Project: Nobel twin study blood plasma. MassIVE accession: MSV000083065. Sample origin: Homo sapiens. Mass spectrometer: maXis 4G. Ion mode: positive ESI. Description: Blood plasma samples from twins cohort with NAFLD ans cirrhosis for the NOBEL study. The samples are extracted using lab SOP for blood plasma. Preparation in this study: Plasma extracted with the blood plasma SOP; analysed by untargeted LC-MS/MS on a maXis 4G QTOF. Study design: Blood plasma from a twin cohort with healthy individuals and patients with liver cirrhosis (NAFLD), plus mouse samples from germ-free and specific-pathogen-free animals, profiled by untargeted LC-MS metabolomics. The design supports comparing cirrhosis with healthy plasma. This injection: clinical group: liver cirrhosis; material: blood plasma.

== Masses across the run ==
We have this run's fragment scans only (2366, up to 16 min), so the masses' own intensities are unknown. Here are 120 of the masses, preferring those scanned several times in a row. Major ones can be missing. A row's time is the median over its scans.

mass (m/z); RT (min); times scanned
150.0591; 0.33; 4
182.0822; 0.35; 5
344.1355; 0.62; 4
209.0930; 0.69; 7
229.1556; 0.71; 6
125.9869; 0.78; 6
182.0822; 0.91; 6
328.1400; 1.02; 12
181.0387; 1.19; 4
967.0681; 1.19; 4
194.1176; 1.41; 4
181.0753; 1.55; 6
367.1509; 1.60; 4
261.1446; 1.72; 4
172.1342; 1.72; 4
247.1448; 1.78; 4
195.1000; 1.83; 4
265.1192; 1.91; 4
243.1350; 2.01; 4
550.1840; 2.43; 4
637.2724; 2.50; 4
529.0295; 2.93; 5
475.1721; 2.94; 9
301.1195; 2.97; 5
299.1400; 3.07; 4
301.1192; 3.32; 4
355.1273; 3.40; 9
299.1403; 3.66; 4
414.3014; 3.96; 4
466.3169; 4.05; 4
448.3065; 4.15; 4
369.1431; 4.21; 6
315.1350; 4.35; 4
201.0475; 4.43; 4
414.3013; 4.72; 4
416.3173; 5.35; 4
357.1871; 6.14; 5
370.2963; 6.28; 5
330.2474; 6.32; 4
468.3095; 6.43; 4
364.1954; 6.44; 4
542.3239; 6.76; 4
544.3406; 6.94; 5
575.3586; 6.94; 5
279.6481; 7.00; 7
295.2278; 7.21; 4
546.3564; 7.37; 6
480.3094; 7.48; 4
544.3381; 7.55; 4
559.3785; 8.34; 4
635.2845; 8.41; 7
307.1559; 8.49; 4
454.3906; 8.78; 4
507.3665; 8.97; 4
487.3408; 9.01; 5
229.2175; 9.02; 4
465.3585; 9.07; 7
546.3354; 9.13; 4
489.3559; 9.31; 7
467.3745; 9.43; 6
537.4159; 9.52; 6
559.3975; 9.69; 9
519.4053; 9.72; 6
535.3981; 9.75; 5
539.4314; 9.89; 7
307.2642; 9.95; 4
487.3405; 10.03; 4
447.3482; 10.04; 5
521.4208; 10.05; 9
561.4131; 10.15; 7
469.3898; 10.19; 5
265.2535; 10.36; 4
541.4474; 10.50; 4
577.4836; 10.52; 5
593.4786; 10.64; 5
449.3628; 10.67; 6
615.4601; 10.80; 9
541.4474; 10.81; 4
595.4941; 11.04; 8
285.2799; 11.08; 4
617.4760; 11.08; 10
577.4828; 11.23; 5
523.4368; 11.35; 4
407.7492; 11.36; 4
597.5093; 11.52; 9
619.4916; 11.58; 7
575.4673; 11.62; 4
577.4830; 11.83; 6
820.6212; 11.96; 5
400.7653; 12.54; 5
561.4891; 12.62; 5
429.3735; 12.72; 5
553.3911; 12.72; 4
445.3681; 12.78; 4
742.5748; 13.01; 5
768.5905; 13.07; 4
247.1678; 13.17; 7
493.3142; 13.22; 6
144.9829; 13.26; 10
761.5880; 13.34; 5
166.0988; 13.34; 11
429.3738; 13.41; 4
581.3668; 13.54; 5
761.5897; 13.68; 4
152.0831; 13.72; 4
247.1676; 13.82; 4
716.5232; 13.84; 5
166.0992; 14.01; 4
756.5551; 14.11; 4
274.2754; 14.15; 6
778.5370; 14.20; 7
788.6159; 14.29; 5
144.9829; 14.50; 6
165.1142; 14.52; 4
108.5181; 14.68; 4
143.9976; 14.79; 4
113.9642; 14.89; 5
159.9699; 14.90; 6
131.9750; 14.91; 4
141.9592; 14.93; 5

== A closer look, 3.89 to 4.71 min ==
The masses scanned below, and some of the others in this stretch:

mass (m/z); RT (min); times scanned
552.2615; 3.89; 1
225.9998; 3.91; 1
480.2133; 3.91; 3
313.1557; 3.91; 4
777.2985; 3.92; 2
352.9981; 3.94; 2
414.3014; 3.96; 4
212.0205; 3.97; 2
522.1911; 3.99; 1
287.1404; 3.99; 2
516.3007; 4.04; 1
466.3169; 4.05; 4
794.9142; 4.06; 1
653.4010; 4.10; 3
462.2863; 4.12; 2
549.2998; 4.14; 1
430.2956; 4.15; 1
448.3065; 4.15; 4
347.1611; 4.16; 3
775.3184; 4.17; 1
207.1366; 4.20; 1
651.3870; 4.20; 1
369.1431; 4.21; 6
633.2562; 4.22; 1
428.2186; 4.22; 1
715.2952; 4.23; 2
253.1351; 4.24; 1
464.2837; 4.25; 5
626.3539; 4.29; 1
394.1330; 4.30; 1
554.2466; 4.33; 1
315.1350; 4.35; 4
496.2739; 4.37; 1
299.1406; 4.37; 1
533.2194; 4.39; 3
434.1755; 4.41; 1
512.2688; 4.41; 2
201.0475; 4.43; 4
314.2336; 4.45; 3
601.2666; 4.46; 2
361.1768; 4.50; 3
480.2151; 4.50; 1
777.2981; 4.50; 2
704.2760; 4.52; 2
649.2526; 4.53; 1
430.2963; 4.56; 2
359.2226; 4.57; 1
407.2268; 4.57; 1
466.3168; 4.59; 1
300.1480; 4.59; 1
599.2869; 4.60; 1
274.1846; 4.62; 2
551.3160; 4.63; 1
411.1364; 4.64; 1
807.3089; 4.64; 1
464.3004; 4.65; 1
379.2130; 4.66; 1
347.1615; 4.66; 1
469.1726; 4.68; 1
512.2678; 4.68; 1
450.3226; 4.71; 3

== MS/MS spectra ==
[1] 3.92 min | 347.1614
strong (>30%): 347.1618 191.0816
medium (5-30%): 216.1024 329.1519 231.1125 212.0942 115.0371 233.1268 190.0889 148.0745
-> Ion formula probably C18H23N2O5+. Confidence 0.75.
Peak formulas, by exact mass: m/z 191.0816 C10H11N2O2+ (C8H12O3 lost); m/z 212.0942 C13H12N2O+•; m/z 216.1024 C13H14NO2+ (C5H9NO3 lost); m/z 231.1125 C13H15N2O2+ (C5H8O3 lost); m/z 329.1519 C18H21N2O4+ (H2O lost); m/z 347.1618 C18H23N2O5+ precursor

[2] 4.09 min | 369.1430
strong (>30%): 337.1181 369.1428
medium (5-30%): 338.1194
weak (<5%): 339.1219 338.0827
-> Ion formula probably C18H22N2NaO5+. This ion alone may not settle the call. Confidence 0.74.
Peak formulas, by exact mass: m/z 337.1181 C17H18N2NaO4+ (CH4O lost); m/z 369.1428 C18H22N2NaO5+ precursor

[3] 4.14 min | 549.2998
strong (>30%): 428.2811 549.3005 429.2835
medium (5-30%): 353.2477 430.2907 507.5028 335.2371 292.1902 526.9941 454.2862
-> Formula candidates: C29H45N2O6S+, score 0.09.

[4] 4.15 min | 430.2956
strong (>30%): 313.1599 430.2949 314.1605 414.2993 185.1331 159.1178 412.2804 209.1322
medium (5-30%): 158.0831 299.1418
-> Ion formula probably C26H40NO4+. Possibly formed in the source. Much of the strong signal is not assigned to this ion.

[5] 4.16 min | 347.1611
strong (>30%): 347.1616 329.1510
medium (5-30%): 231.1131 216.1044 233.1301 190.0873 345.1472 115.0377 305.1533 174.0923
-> Ion C18H23N2O5+, likely [M+H]+ of C18H22N2O5; structure open. Confidence 0.80.
Peak formulas, by exact mass: m/z 174.0923 C11H12NO+ (C7H11NO4 lost); m/z 190.0873 C11H12NO2+ (C7H11NO3 lost); m/z 231.1131 C13H15N2O2+ (C5H8O3 lost); m/z 233.1301 C13H17N2O2+ (C5H6O3 lost); m/z 329.1510 C18H21N2O4+ (H2O lost); m/z 347.1616 C18H23N2O5+ precursor

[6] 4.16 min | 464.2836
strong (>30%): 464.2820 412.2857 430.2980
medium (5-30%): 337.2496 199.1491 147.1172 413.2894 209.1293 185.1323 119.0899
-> Ion formula C26H42NO4S+; adduct and structure open. Confidence 0.91.
Peak formulas, by exact mass: m/z 119.0899 C6H15S+; m/z 147.1172 C11H15+; m/z 185.1323 C14H17+; m/z 199.1491 C15H19+; m/z 412.2857 C26H38NO3+; m/z 430.2980 C26H40NO4+ (H2S lost); m/z 464.2820 C26H42NO4S+ precursor

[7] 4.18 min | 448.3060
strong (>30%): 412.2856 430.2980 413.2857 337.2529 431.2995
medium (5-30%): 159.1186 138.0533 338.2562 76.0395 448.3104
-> [M+H-H2O]+ of C26H43NO6: glycocholic acid, CC(CCC(=O)NCC(=O)O)C1CCC2C3C(O)CC4CC(O)CCC4(C)C3CC(O)C12C, or an isomer much like it. Confidence 0.90. Likely class: Steroids and steroid derivatives.
Peak formulas, by exact mass: m/z 76.0395 C2H6NO2+; m/z 159.1186 C12H15+; m/z 337.2529 C24H33O+; m/z 412.2856 C26H38NO3+ (2 H2O lost); m/z 430.2980 C26H40NO4+ (H2O lost); m/z 448.3104 C26H42NO5+ precursor
Chance of each structure: glycocholic acid, CC(CCC(=O)NCC(=O)O)C1CCC2C3C(O)CC4CC(O)CCC4(C)C3CC(O)C12C as [M+H-H2O]+: 0.30; 7-oxo-glycolithocholate, CC(CCC(=O)NCC(=O)O)C1CCC2C3C(=O)CC4CC(O)CCC4(C)C3CCC12C as [M+H]+: 0.07; none of these: 0.63

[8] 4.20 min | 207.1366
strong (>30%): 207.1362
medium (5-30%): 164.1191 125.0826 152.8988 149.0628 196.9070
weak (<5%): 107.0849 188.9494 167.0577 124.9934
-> Ion formula probably C11H20NaO2+. This ion alone may not settle the call.

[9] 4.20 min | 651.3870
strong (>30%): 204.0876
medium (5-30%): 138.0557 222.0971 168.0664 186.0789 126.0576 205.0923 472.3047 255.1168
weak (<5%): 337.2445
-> Ion formula probably C34H55N2O10+. Confidence 0.86.
Peak formulas, by exact mass: m/z 138.0557 C7H8NO2+; m/z 168.0664 C8H10NO3+; m/z 186.0789 C11H10N2O+•; m/z 204.0876 C8H14NO5+; m/z 222.0971 C8H16NO6+; m/z 255.1168 C20H15+

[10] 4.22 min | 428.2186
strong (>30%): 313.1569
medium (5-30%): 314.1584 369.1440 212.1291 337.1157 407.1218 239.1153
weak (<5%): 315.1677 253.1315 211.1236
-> Ion C23H30N3O5+, likely [M+H]+ of C23H29N3O5; structure open. Confidence 0.83.
Peak formulas, by exact mass: m/z 211.1236 C14H15N2+; m/z 212.1291 C11H18NO3+; m/z 313.1569 C18H21N2O3+ (C5H9NO2 lost)

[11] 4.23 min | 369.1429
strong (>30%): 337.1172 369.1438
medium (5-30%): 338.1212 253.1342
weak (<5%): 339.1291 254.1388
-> Appears at about the same time as scan 5, and together they fit one molecule, C18H22N2O5, as [M+H]+ there and [M+Na]+ here. The ion is then C18H22N2NaO5+.
Peak formulas, by exact mass: m/z 253.1342 C16H17N2O+ (C2H5NaO4 lost); m/z 337.1172 C17H18N2NaO4+ (CH4O lost); m/z 369.1438 C18H22N2NaO5+ precursor

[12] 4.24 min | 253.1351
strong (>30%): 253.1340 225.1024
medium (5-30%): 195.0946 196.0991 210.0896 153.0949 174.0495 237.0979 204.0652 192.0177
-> Ion formula probably C16H17N2O+. Possibly formed in the source.

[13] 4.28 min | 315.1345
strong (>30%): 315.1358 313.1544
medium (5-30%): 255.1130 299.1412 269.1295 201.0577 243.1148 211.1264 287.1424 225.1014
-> Ion C17H19N2O4+, likely [M+H]+ of C17H18N2O4; structure open.

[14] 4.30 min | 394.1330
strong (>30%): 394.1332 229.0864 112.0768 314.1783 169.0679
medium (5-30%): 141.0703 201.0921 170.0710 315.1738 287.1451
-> Ion formula probably C19H24NO6S+. Confidence 0.59.
Peak formulas, by exact mass: m/z 112.0768 C6H10NO+; m/z 141.0703 C11H9+; m/z 201.0921 C13H13O2+ (C6H11NO4S lost); m/z 229.0864 C14H13O3+ (C5H11NO3S lost); m/z 314.1783 C19H24NO3+ (SO3 lost); m/z 394.1332 C19H24NO6S+ precursor

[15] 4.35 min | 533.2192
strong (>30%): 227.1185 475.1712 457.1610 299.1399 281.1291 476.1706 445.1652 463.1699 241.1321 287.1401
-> Ion formula C26H38NaO8S+; adduct and structure open. This ion alone may not settle the call. Much of the strong signal is not assigned to this ion.

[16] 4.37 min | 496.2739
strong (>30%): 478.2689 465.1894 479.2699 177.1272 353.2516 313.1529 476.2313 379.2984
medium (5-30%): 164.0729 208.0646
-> Ion formula C26H42NO6S+; adduct and structure open. This scan alone may not settle the call.

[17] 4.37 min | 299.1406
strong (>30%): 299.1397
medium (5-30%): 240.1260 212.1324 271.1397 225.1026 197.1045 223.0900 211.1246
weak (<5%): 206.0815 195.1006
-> Ion formula probably C17H19N2O3+.

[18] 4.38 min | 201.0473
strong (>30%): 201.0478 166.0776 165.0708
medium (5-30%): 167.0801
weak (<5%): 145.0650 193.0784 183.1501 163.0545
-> Ion formula C13H10Cl+; adduct and structure open. This scan alone may not settle the call. Confidence 0.97.
Peak formulas, by exact mass: m/z 165.0708 C13H9+ (HCl lost); m/z 166.0776 C13H10+•; m/z 201.0478 C13H10Cl+ precursor
Chance of each structure for C13H11ClO [M+H-H2O]+: 4-Chlorobenzhydrol, OC(c1ccccc1)c1ccc(Cl)cc1: 0.37; (2-chlorophenyl)(phenyl)methanol, OC(c1ccccc1)c1ccccc1Cl: 0.20; none of these: 0.43

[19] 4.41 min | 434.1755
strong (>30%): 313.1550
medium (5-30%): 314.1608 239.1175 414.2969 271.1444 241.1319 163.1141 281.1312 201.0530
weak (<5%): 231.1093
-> Formula candidates: C21H28N3O5S+, score 0.22.

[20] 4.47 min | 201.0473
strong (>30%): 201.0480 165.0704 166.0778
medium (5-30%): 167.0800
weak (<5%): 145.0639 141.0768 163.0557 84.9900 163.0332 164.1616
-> Tentatively 4-Chlorobenzhydrol, OC(c1ccccc1)c1ccc(Cl)cc1 (C13H11ClO, [M+H-H2O]+). Confidence 0.50. Likely class: Benzene and substituted derivatives. This scan alone may not settle the call.
Peak formulas, by exact mass: m/z 165.0704 C13H9+ (HCl lost); m/z 166.0778 C13H10+•; m/z 201.0480 C13H10Cl+ precursor
Chance of each structure for C13H11ClO [M+H-H2O]+: 4-Chlorobenzhydrol, OC(c1ccccc1)c1ccc(Cl)cc1: 0.50; none of these: 0.50

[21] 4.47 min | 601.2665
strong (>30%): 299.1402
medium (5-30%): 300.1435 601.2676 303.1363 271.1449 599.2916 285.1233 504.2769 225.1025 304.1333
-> Ion C33H37N4O7+, likely [M+H]+ of C33H36N4O7; structure open. Confidence 0.89.
Peak formulas, by exact mass: m/z 225.1025 C14H13N2O+; m/z 271.1449 C16H19N2O2+; m/z 285.1233 C16H17N2O3+; m/z 299.1402 C17H19N2O3+; m/z 303.1363 C16H19N2O4+; m/z 601.2676 C33H37N4O7+ precursor

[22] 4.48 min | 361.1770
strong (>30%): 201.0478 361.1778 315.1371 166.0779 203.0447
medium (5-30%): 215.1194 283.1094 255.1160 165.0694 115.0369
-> Ion formula probably C19H25N2O5+. This scan alone may not settle the call.

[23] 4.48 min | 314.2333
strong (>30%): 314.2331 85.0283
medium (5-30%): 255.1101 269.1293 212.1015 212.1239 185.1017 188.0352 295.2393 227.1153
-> Ion formula probably C17H32NO4+.

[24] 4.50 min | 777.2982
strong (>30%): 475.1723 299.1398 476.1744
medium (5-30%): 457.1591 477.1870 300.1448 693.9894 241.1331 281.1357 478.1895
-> Ion formula probably C39H45N4O13+. Confidence 0.73.
Peak formulas, by exact mass: m/z 241.1331 C12H19NO4+•; m/z 299.1398 C17H19N2O3+; m/z 457.1591 C18H25N4O10+; m/z 478.1895 C27H28NO7+

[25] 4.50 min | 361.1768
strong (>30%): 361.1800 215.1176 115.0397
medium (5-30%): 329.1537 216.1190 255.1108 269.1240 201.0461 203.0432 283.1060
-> Ion C19H25N2O5+, likely [M+H]+ of C19H24N2O5; structure open. This scan alone may not settle the call. Confidence 0.86.
Peak formulas, by exact mass: m/z 115.0397 C5H7O3+; m/z 215.1176 C13H15N2O+ (C6H10O4 lost); m/z 255.1108 C12H17NO5+•; m/z 361.1800 C19H25N2O5+ precursor

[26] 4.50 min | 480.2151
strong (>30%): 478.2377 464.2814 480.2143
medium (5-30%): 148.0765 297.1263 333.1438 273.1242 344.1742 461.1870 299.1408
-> Ion formula probably C26H30N3O6+. This scan alone may not settle the call.

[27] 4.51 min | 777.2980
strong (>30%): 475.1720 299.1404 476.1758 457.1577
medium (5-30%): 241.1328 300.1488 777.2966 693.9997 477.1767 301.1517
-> Ion formula probably C39H45N4O13+. Confidence 0.73.
Peak formulas, by exact mass: m/z 241.1328 C12H19NO4+•; m/z 299.1404 C17H19N2O3+; m/z 300.1488 C17H20N2O3+•; m/z 457.1577 C18H25N4O10+; m/z 777.2966 C39H45N4O13+ precursor

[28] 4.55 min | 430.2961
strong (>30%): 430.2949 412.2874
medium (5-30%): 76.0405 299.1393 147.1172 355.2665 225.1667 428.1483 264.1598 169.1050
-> Ion formula probably C26H40NO4+.

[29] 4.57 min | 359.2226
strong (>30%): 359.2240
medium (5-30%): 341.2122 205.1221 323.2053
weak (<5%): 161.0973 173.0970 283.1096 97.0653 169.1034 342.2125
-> Tentatively Canrenoic acid, CC12CCC(=O)C=C1C=CC1C2CCC2(C)C1CCC2(O)CCC(=O)O (C22H30O4, [M+H]+). Confidence 0.58.
Peak formulas, by exact mass: m/z 97.0653 C6H9O+; m/z 161.0973 C11H13O+ (C11H18O3 lost); m/z 173.0970 C12H13O+ (C10H18O3 lost); m/z 205.1221 C13H17O2+ (C9H14O2 lost); m/z 341.2122 C22H29O3+ (H2O lost); m/z 359.2240 C22H31O4+ precursor
Chance of each structure for C22H30O4 [M+H]+: Canrenoic acid, CC12CCC(=O)C=C1C=CC1C2CCC2(C)C1CCC2(O)CCC(=O)O: 0.58; CC12CC(O)C(=O)C=C1C=CC1C2CCC2(C)C(CCC(=O)O)CCC12: 0.04; none of these: 0.38

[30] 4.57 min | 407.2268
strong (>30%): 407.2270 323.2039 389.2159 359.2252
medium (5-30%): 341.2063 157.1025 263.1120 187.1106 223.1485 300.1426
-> Ion formula probably C23H35O4S+.

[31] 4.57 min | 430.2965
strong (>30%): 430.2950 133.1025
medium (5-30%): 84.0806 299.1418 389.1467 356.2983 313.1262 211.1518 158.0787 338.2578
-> Ion formula probably C26H40NO4+. Much of the strong signal is not assigned to this ion.

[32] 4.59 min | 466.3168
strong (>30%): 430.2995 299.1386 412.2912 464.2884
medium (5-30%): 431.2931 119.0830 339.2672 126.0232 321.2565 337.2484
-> Ion formula C26H44NO6+; adduct and structure open.

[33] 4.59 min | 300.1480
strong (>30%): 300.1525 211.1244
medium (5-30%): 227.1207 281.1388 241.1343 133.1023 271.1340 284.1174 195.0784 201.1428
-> By mass alone: 133.1023 C10H13+.

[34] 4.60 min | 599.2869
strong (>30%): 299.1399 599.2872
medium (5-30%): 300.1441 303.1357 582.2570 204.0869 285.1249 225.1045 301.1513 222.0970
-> Ion formula probably C34H39N4O6+. This scan alone may not settle the call. Confidence 0.78.
Peak formulas, by exact mass: m/z 204.0869 C8H14NO5+; m/z 225.1045 C14H13N2O+; m/z 285.1249 C16H17N2O3+; m/z 299.1399 C17H19N2O3+; m/z 301.1513 C12H21N4O5+; m/z 303.1357 C16H19N2O4+; m/z 599.2872 C34H39N4O6+ precursor
Chance of each structure for C34H38N4O6 [M+H]+: CN1CCC23c4c5ccc(O)c4OC2C(=NN=C2CCC4(O)C6Cc7ccc(O)c8c7C4(CCN6C)C2O8)CCC3(O)C1C5: 0.15; C=CC1=C(C)C(=O)NC1=Cc1[nH]c(Cc2[nH]c(C=C3NC(=O)C(C)=C3C=C)c(C)c2CCC(=O)OC)c(CCC(=O)O)c1C: 0.04; C=CC1=C(C)C(=O)NC1=Cc1[nH]c(C(C)c2[nH]c(C=C3NC(=O)C(C)=C3C=C)c(C)c2CCC(=O)O)c(CCC(=O)O)c1C: 0.03; C=CC1=C(C)C(=Cc2[nH]c(Cc3[nH]c(C=C4NC(=O)C(C=C)=C4C)c(C)c3CCC(=O)OC)c(CCC(=O)O)c2C)NC1=O: 0.03; none of these: 0.75

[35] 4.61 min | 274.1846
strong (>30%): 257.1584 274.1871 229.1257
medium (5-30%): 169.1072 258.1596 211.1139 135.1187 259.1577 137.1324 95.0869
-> Ion formula C14H28NO2S+; adduct and structure open. This scan alone may not settle the call. Confidence 0.90.
Peak formulas, by exact mass: m/z 95.0869 C7H11+ (C7H17NO2S lost); m/z 137.1324 C10H17+ (C4H11NO2S lost); m/z 229.1257 C12H21O2S+ (C2H7N lost); m/z 257.1584 C14H25O2S+ (NH3 lost); m/z 274.1871 C14H28NO2S+ precursor

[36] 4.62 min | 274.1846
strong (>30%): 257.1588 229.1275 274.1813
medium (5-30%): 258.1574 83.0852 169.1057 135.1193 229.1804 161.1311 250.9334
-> Ion formula probably C14H28NO2S+. Confidence 0.83.
Peak formulas, by exact mass: m/z 83.0852 C6H11+ (C8H17NO2S lost); m/z 169.1057 C10H17S+ (C4H11NO2 lost); m/z 229.1275 C12H21O2S+ (C2H7N lost); m/z 257.1588 C14H25O2S+ (NH3 lost)

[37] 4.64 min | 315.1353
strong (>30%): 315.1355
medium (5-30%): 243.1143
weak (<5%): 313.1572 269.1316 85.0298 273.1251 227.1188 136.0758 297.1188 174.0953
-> Ion C17H19N2O4+, likely [M+H]+ of C17H18N2O4; structure open.

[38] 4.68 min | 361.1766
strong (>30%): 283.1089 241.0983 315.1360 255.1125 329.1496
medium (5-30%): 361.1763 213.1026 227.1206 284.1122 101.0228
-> Ion C19H25N2O5+, likely [M+H]+ of C19H24N2O5; structure open. Confidence 0.92.
Peak formulas, by exact mass: m/z 101.0228 C4H5O3+; m/z 213.1026 C13H13N2O+ (C6H12O4 lost); m/z 241.0983 C14H13N2O2+ (C5H12O3 lost); m/z 255.1125 C15H15N2O2+ (C4H10O3 lost); m/z 283.1089 C16H15N2O3+; m/z 315.1360 C17H19N2O4+ (C2H6O lost); m/z 329.1496 C18H21N2O4+ (CH4O lost); m/z 361.1763 C19H25N2O5+ precursor

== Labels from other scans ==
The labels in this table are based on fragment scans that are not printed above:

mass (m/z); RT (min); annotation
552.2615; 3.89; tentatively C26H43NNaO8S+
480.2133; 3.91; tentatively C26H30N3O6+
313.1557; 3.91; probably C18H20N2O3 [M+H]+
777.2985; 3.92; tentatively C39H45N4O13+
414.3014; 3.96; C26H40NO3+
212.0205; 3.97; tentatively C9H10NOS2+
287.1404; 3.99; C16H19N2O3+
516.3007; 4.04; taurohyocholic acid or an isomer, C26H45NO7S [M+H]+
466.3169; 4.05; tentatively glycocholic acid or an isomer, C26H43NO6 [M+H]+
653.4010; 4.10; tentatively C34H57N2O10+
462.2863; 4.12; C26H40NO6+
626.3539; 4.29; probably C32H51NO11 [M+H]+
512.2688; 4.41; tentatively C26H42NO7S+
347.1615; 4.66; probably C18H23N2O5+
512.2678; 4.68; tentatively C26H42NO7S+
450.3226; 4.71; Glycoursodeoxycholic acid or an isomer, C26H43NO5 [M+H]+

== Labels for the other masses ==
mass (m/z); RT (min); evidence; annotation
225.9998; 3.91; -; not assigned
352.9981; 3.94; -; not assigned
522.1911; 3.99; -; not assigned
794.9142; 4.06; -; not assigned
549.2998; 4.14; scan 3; not assigned
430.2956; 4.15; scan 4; tentatively C26H40NO4+ (the spectrum may be mixed)
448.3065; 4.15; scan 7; glycocholic acid or an isomer, C26H43NO6 [M+H-H2O]+
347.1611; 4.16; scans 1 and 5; probably C18H22N2O5 [M+H]+
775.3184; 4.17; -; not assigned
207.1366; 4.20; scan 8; tentatively C11H20NaO2+
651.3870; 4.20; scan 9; tentatively C34H55N2O10+
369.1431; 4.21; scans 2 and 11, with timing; probably [M+Na]+ of the molecule that gives 347.1611 (C18H22N2O5)
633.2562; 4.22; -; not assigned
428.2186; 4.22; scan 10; probably C23H29N3O5 [M+H]+
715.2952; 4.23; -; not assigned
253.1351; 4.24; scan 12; tentatively C16H17N2O+
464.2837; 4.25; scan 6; C26H42NO4S+
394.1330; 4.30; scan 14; tentatively C19H24NO6S+
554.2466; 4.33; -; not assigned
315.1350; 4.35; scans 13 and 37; probably C17H18N2O4 [M+H]+
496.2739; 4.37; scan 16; probably C26H42NO6S+
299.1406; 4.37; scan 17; tentatively C17H19N2O3+
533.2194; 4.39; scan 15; probably C26H38NaO8S+ (the spectrum may be mixed)
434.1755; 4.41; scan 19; not assigned
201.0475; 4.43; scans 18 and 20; tentatively 4-Chlorobenzhydrol, C13H11ClO [M+H-H2O]+
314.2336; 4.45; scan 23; tentatively C17H32NO4+
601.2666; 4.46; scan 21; probably C33H36N4O7 [M+H]+
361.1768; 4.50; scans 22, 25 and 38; probably C19H24N2O5 [M+H]+
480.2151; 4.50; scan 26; tentatively C26H30N3O6+
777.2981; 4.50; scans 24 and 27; tentatively C39H45N4O13+
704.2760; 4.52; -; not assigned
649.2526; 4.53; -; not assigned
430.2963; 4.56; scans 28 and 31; tentatively C26H40NO4+
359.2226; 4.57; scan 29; tentatively Canrenoic acid, C22H30O4 [M+H]+
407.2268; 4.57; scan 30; tentatively C23H35O4S+
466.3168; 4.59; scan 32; probably C26H44NO6+
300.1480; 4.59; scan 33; not assigned
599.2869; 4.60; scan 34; tentatively C34H39N4O6+
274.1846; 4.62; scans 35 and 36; probably C14H28NO2S+
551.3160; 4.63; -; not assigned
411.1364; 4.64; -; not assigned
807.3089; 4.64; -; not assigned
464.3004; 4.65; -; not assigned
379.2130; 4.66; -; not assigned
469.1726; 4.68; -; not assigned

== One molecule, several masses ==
- At 4.16 min, 2 masses probably come from one molecule, C18H22N2O5: 347.1611 [M+H]+ and 369.1431 [M+Na]+.